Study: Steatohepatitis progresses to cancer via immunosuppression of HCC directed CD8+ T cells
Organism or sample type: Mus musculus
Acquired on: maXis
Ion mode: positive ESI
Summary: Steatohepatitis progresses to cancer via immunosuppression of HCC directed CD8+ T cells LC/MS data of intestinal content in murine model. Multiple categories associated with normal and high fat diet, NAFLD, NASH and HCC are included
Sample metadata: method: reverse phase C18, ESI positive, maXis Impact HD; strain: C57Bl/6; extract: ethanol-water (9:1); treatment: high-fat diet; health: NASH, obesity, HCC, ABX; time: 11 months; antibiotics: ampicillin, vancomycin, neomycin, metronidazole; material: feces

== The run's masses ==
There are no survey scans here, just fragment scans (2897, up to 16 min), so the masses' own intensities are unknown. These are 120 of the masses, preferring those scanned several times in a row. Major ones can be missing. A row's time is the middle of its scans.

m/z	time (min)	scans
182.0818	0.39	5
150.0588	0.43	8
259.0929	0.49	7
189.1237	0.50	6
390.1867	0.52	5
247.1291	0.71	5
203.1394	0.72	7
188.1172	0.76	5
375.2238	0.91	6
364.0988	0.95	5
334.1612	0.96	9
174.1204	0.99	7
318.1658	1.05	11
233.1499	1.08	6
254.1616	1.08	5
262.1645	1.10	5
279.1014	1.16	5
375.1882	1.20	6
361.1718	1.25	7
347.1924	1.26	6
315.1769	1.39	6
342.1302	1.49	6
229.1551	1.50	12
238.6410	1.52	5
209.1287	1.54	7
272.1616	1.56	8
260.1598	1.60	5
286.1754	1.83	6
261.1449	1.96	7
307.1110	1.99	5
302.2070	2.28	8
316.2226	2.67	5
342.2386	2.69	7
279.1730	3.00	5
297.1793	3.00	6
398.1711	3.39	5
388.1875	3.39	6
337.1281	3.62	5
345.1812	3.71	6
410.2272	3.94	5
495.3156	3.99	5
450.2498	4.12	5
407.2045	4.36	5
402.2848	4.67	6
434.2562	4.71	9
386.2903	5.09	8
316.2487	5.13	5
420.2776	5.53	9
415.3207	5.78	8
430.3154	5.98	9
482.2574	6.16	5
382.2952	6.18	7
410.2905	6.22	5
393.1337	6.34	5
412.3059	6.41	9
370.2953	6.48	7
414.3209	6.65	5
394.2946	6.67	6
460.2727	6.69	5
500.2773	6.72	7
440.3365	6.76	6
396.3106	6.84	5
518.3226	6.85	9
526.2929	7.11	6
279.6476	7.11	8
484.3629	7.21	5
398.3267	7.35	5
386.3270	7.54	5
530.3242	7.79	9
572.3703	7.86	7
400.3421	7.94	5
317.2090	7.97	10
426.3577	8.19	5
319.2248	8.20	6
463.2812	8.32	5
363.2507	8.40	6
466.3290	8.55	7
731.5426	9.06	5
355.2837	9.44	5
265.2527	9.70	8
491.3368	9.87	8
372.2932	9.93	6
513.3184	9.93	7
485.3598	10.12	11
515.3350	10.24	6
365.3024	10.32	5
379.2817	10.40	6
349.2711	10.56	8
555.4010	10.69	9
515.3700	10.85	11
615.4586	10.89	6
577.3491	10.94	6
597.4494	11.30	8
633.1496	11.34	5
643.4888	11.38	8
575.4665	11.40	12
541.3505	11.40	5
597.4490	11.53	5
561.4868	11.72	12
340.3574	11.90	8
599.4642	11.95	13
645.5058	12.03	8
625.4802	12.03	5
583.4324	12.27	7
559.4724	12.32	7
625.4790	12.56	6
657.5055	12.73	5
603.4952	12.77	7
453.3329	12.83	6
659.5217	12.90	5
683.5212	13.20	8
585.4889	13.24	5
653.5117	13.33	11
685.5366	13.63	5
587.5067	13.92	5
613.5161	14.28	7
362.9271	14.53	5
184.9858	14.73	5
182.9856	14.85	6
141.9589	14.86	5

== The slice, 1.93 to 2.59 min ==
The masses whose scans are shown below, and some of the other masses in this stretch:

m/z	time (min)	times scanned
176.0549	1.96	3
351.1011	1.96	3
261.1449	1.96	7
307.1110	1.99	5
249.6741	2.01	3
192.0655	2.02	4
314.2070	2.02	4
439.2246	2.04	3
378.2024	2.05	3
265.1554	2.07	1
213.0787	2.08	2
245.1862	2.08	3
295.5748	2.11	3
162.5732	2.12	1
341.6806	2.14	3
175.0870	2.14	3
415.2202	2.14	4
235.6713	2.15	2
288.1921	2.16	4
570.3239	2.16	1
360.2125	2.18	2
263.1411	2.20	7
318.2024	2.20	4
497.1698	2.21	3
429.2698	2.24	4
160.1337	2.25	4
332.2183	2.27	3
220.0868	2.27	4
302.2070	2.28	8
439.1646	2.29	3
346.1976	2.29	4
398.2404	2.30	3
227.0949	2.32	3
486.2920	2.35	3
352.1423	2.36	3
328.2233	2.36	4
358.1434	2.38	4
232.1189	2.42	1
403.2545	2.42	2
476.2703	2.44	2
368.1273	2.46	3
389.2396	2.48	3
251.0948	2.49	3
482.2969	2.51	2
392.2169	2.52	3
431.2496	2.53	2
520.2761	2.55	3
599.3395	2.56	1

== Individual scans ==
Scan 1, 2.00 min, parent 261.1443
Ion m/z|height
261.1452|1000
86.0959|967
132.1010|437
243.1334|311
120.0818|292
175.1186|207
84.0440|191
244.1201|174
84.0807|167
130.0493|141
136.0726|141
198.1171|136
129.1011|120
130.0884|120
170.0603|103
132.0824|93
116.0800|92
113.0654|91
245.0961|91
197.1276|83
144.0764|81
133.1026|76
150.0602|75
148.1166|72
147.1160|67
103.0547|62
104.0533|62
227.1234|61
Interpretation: Tentatively gamma-Glutamylleucine, CC(C)CC(NC(=O)CCC(N)C(=O)O)C(=O)O or a related isomer (C11H20N2O5, [M+H]+).
Peaks: 84.0440 C4H6NO+ | 84.0807 C5H10N+ | 86.0959 C5H12N+ | 103.0547 C8H7+ | 120.0818 C8H10N+ | 130.0493 C5H8NO3+ | 132.1010 C6H14NO2+ | 197.1276 C10H17N2O2+ | 243.1334 C11H19N2O4+ | 261.1452 precursor
Chance of each structure for C11H20N2O5 [M+H]+: gamma-Glutamylleucine, CC(C)CC(NC(=O)CCC(N)C(=O)O)C(=O)O 23% | gamma-Glu-Ile, CCC(C)C(NC(=O)CCC(N)C(=O)O)C(=O)O 17% | Glu-Leu, CC(C)CC(NC(=O)C(N)CCC(=O)O)C(=O)O 3% | none of these 57%

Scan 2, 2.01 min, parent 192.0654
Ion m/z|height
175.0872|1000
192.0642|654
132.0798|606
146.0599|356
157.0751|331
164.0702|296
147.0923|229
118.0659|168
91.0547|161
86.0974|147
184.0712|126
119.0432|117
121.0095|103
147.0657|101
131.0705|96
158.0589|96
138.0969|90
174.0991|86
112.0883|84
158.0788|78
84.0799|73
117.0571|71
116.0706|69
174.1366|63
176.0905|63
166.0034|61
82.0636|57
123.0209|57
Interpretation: Tentative composition C10H10NO3+. This scan alone may not settle the call.

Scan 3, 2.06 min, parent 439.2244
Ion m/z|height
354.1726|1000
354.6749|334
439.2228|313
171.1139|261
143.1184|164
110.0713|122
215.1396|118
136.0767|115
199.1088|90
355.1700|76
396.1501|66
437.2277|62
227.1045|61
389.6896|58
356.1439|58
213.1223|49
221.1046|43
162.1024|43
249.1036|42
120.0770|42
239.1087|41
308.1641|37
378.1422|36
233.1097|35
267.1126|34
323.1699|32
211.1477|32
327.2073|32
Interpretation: By mass alone: 143.1184 C7H15N2O+, 110.0713 C5H8N3+. No formula scored well. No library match.

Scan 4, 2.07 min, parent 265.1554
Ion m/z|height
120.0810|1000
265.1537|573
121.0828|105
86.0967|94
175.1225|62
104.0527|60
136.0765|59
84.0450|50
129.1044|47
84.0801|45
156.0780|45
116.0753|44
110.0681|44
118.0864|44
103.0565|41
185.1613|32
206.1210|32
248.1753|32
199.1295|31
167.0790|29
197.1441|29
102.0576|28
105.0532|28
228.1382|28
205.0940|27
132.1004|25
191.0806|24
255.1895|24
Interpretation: Likely Phenylalanylvaline, CC(C)C(NC(=O)C(N)Cc1ccccc1)C(=O)O or a close isomer (C14H20N2O3, [M+H]+).
Peaks: 84.0450 C4H6NO+ | 84.0801 C5H10N+ | 86.0967 C5H12N+ | 118.0864 C5H12NO2+ | 120.0810 C8H10N+ | 136.0765 C8H10NO+ | 175.1225 C11H15N2+ | 265.1537 precursor

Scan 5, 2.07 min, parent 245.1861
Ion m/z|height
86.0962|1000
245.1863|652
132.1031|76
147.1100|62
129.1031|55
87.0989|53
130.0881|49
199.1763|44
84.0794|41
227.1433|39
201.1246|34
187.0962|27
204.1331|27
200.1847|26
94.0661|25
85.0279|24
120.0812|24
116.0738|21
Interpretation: Ion C12H25N2O3+, likely [M+H]+ of C12H24N2O3; structure open. Class: Carboxylic acids and derivatives. This scan alone may not settle the call.
Peaks: 86.0962 C5H12N+ | 129.1031 C6H13N2O+ | 245.1863 precursor
Chance of each structure for C12H24N2O3 [M+H]+: 2-(6-aminohexanoylamino)-4-methylpentanoic acid, CC(C)CC(NC(=O)CCCCCN)C(=O)O 34% | 2-(5-aminohexanoylamino)-4-methylpentanoic acid, CC(C)CC(NC(=O)CCCC(C)N)C(=O)O 8% | none of these 58%

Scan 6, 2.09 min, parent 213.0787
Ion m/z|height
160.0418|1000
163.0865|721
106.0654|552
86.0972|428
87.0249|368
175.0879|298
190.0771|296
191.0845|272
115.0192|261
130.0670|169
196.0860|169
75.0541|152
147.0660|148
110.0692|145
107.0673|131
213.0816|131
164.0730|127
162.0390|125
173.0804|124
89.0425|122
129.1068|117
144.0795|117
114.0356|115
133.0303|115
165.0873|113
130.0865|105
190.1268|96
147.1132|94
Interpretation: By mass alone: 106.0654 C7H8N+. No formula scored well. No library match.

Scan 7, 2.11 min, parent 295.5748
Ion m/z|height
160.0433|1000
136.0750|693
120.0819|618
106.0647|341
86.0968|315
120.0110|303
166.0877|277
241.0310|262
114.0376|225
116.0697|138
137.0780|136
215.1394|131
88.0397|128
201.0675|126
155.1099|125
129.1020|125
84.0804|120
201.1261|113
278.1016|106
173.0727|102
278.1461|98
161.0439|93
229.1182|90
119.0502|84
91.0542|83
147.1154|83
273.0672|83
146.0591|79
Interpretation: By mass alone: 91.0542 C7H7+, 88.0397 C3H6NO2+, 86.0968 C5H12N+, 84.0804 C5H10N+. Possible markers: 86.0968 (leucine or isoleucine immonium). No formula scored well. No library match.

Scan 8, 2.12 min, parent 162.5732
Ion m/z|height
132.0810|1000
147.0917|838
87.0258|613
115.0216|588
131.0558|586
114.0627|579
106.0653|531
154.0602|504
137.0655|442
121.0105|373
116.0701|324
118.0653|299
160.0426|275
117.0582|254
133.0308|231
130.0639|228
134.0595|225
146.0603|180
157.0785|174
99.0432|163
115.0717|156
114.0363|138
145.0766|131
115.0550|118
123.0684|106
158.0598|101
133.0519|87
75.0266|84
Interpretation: No formula scored well. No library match.

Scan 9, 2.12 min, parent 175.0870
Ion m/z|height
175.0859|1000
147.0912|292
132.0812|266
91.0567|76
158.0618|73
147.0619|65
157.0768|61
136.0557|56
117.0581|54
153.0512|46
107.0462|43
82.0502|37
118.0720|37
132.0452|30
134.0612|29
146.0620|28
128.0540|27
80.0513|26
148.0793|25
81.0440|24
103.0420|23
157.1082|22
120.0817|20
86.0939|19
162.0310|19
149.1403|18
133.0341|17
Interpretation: Ion C10H11N2O+, likely [M+H]+ of C10H10N2O; structure open. This scan alone may not settle the call.
Peaks: 81.0440 C4H5N2+ | 117.0581 C8H7N+• | 120.0817 C8H10N+ | 132.0452 C8H6NO+ | 132.0812 C9H10N+ | 147.0912 C9H11N2+ | 157.0768 C10H9N2+ | 175.0859 precursor

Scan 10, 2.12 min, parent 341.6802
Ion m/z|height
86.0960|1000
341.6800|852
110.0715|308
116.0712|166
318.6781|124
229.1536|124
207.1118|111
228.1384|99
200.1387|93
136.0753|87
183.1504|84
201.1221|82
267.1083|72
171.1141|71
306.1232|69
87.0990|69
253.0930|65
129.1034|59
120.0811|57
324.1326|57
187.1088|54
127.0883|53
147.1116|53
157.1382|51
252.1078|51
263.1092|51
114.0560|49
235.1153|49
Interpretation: By mass alone: 136.0753 C8H10NO+, 120.0811 C8H10N+, 110.0715 C5H8N3+, 86.0960 C5H12N+. Possible markers: 110.0715 (histidine immonium), 86.0960 (leucine or isoleucine immonium). No formula scored well. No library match.

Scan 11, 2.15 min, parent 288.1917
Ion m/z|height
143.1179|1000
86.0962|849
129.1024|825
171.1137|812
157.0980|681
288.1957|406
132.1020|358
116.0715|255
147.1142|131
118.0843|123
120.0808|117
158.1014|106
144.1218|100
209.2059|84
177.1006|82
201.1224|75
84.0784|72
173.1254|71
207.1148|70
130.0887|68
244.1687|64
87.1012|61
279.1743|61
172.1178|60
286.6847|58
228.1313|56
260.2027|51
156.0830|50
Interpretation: Ion C13H26N3O4+, likely [M+H]+ of C13H25N3O4; structure open. This scan alone may not settle the call.
Peaks: 86.0962 C5H12N+ | 116.0715 C5H10NO2+ | 120.0808 C8H10N+ | 129.1024 C6H13N2O+ | 132.1020 C6H14NO2+ | 143.1179 C7H15N2O+ | 157.0980 C7H13N2O2+ | 171.1137 C8H15N2O2+
Chance of each structure for C13H25N3O4 [M+H]+: Gly-Ile-Val, CCC(C)C(NC(=O)CN)C(=O)NC(C(=O)O)C(C)C 12% | Val-Gly-Ile, CCC(C)C(NC(=O)CNC(=O)C(N)C(C)C)C(=O)O 7% | Gly-Val-Ile, CCC(C)C(NC(=O)C(NC(=O)CN)C(C)C)C(=O)O 4% | Ile-Gly-Val, CCC(C)C(N)C(=O)NCC(=O)NC(C(=O)O)C(C)C 3% | Val-Gly-Leu, CC(C)CC(NC(=O)CNC(=O)C(N)C(C)C)C(=O)O 3% | none of these 71%

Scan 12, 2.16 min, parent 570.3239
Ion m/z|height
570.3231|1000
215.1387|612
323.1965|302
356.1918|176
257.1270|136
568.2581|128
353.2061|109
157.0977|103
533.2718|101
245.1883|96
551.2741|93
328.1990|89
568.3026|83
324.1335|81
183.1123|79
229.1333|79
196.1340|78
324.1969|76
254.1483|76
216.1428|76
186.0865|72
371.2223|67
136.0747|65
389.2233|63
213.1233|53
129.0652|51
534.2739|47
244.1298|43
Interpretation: Tentative composition C25H44N7O8+.
Peaks: 129.0652 C5H9N2O2+ | 136.0747 C6H8N4+• | 157.0977 C7H13N2O2+ | 183.1123 C9H15N2O2+ | 186.0865 C7H12N3O3+ | 196.1340 C11H18NO2+ | 213.1233 C10H17N2O3+ | 215.1387 C10H19N2O3+ | 229.1333 C14H17N2O+ | 245.1883 C15H23N3+• | 257.1270 C13H15N5O+• | 323.1965 C17H27N2O4+ | 328.1990 C14H26N5O4+ | 353.2061 C16H27N5O4+• | 570.3231 precursor

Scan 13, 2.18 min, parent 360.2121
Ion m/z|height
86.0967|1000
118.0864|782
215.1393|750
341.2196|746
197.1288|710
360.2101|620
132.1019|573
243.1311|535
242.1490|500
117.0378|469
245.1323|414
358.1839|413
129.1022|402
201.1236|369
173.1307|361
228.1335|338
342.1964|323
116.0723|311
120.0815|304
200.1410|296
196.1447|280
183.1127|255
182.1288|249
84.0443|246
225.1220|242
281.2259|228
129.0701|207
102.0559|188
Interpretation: By mass alone: 132.1019 C6H14NO2+, 129.1022 C6H13N2O+, 129.0701 C10H9+, 118.0864 C5H12NO2+, 86.0967 C5H12N+, 84.0443 C4H6NO+. Possible markers: 86.0967 (leucine or isoleucine immonium), 84.0443 (glutamate or glutamine fragment). No formula scored well. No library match.

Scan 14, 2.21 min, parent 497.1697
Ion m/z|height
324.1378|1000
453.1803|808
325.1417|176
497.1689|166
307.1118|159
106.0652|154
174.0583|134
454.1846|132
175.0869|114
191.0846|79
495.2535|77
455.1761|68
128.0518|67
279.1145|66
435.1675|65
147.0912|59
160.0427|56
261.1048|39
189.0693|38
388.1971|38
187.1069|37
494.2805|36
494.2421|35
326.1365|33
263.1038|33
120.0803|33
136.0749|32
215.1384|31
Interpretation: Ion C21H29N4O8S+, likely [M+H]+ of C21H28N4O8S; structure open. Class: Carboxylic acids and derivatives.
Peaks: 106.0652 C7H8N+ | 147.0912 C9H11N2+ | 160.0427 C6H10NO2S+ | 174.0583 C7H12NO2S+ | 175.0869 C10H11N2O+ | 307.1118 C15H19N2O3S+ | 324.1378 C15H22N3O3S+ | 453.1803 C20H29N4O6S+ | 497.1689 precursor
Chance of each structure for C21H28N4O8S [M+H]+: CC1(C)SC(C(NC(=O)C(NC(=O)CCC(N)C(=O)O)c2ccccc2)C(=O)O)NC1C(=O)O (in silico) 15% | none of these 85%

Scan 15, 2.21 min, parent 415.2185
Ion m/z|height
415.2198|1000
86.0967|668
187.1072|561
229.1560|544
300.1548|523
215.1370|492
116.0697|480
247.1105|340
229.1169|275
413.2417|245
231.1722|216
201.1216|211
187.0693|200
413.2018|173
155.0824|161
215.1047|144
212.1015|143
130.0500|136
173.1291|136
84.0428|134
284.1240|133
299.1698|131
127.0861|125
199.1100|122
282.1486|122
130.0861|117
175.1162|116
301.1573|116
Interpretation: Ion C18H31N4O7+, likely [M+H]+ of C18H30N4O7; structure open. This scan alone may not settle the call.
Peaks: 86.0967 C5H12N+ | 127.0861 C6H11N2O+ | 130.0500 C5H8NO3+ | 130.0861 C6H12NO2+ | 155.0824 C7H11N2O2+ | 173.1291 C8H17N2O2+ | 187.1072 C8H15N2O3+ | 199.1100 C12H13N3+• | 215.1047 C12H13N3O+• | 231.1722 C14H21N3+• | 282.1486 C16H18N4O+• | 284.1240 C12H18N3O5+ | 300.1548 C13H22N3O5+ | 415.2198 precursor
Chance of each structure for C18H30N4O7 [M+H]+: CC(C)CC(NC(=O)C(CCC(=O)O)NC(=O)CNC(=O)C1CCCN1)C(=O)O (in silico) 6% | CCC(C)C(NC(=O)C(CCC(=O)O)NC(=O)CNC(=O)C1CCCN1)C(=O)O (in silico) 5% | none of these 89%

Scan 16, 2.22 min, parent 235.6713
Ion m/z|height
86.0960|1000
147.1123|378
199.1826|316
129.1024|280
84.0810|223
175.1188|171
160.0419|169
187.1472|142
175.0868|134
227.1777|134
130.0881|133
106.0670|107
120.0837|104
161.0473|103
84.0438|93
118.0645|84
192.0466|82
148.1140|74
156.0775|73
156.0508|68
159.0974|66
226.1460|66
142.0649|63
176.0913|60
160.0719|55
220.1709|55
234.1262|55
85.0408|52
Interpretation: No formula scored well. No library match.

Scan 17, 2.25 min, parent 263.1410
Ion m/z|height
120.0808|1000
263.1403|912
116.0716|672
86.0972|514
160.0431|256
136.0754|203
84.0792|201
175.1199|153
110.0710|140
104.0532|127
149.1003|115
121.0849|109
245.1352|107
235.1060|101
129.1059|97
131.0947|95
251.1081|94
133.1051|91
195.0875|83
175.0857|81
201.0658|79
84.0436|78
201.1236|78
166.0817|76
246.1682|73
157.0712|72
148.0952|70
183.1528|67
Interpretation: By mass alone: 120.0808 C8H10N+. Possible markers: 120.0808 (phenylalanine immonium). No formula scored well. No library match.

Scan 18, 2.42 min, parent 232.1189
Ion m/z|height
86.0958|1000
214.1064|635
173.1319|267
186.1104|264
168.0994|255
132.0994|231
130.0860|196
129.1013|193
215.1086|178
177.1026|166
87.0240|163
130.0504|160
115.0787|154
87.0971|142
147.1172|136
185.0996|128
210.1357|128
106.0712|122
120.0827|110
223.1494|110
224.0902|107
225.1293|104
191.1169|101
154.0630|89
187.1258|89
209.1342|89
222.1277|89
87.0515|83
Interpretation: By mass alone: 130.0860 C6H12NO2+, 130.0504 C5H8NO3+. No formula scored well. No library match.

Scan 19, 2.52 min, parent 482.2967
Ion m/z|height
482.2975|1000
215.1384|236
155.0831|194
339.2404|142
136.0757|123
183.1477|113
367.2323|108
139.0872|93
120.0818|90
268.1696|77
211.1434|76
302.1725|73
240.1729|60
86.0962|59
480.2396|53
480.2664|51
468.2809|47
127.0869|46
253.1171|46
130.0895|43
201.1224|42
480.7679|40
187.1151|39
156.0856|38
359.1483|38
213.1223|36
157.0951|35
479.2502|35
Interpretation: Ion C23H40N5O6+, likely [M+H]+ of C23H39N5O6; structure open.
Peaks: 86.0962 C5H12N+ | 120.0818 C8H10N+ | 127.0869 C6H11N2O+ | 136.0757 C8H10NO+ | 139.0872 C7H11N2O+ | 211.1434 C11H19N2O2+ | 213.1223 C8H15N5O2+• | 215.1384 C10H19N2O3+ | 253.1171 C10H15N5O3+• | 339.2404 C19H33NO4+• | 468.2809 C22H38N5O6+ | 482.2975 precursor

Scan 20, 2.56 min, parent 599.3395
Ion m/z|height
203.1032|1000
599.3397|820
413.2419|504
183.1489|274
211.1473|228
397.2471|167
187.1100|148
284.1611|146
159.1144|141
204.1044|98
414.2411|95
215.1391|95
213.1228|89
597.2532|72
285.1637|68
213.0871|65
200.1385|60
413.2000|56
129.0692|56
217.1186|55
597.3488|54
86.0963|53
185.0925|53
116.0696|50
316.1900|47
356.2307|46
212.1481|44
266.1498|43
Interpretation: Ion C27H47N6O9+, likely [M+H]+ of C27H46N6O9; structure open. Class: Polypeptides.
Peaks: 86.0963 C5H12N+ | 129.0692 C10H9+ | 183.1489 C10H19N2O+ | 185.0925 C8H13N2O3+ | 187.1100 C11H13N3+• | 211.1473 C16H19+ | 213.0871 C9H13N2O4+ | 213.1228 C10H17N2O3+ | 215.1391 C10H19N2O3+ | 217.1186 C9H17N2O4+ | 266.1498 C13H20N3O3+ | 284.1611 C13H22N3O4+ | 316.1900 C19H26NO3+ | 397.2471 C21H35NO6+• | 413.2000 C13H29N6O9+ | 413.2419 C21H35NO7+• | 599.3397 precursor

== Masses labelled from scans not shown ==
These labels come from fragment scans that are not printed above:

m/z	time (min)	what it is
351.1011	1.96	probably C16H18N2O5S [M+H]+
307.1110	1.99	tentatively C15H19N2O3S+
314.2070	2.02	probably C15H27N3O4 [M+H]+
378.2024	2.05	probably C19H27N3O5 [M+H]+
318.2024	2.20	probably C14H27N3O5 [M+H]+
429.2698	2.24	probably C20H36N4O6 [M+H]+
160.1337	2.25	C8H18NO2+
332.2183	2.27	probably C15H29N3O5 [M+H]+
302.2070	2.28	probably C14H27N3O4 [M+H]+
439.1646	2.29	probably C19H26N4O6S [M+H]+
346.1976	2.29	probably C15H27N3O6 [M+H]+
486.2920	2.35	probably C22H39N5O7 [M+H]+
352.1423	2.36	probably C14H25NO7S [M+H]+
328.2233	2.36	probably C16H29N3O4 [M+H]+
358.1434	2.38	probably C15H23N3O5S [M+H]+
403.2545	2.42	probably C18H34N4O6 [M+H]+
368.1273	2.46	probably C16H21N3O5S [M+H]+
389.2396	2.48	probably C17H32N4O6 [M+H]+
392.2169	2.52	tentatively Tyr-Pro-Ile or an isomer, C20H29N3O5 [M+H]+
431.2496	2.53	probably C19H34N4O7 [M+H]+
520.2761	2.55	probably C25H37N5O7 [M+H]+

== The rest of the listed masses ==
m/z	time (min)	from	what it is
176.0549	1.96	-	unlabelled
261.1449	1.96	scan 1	tentatively gamma-Glutamylleucine or an isomer, C11H20N2O5 [M+H]+
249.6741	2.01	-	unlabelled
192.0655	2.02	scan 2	tentatively C10H10NO3+
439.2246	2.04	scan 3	unlabelled
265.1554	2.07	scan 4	likely Phenylalanylvaline or an isomer, C14H20N2O3 [M+H]+
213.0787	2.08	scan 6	unlabelled
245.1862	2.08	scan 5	probably C12H24N2O3 [M+H]+
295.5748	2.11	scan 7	unlabelled
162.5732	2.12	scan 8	unlabelled
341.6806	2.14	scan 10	unlabelled
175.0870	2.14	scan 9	probably C10H10N2O [M+H]+
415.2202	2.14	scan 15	probably C18H30N4O7 [M+H]+
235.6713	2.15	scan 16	unlabelled
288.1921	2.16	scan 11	probably C13H25N3O4 [M+H]+
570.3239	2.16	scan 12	tentatively C25H44N7O8+
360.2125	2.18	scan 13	unlabelled
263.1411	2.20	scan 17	unlabelled
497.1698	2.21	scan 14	probably C21H28N4O8S [M+H]+
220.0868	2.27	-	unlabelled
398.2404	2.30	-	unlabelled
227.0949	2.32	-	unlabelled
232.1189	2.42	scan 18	unlabelled
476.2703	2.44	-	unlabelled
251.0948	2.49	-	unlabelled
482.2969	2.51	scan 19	probably C23H39N5O6 [M+H]+
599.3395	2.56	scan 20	probably C27H46N6O9 [M+H]+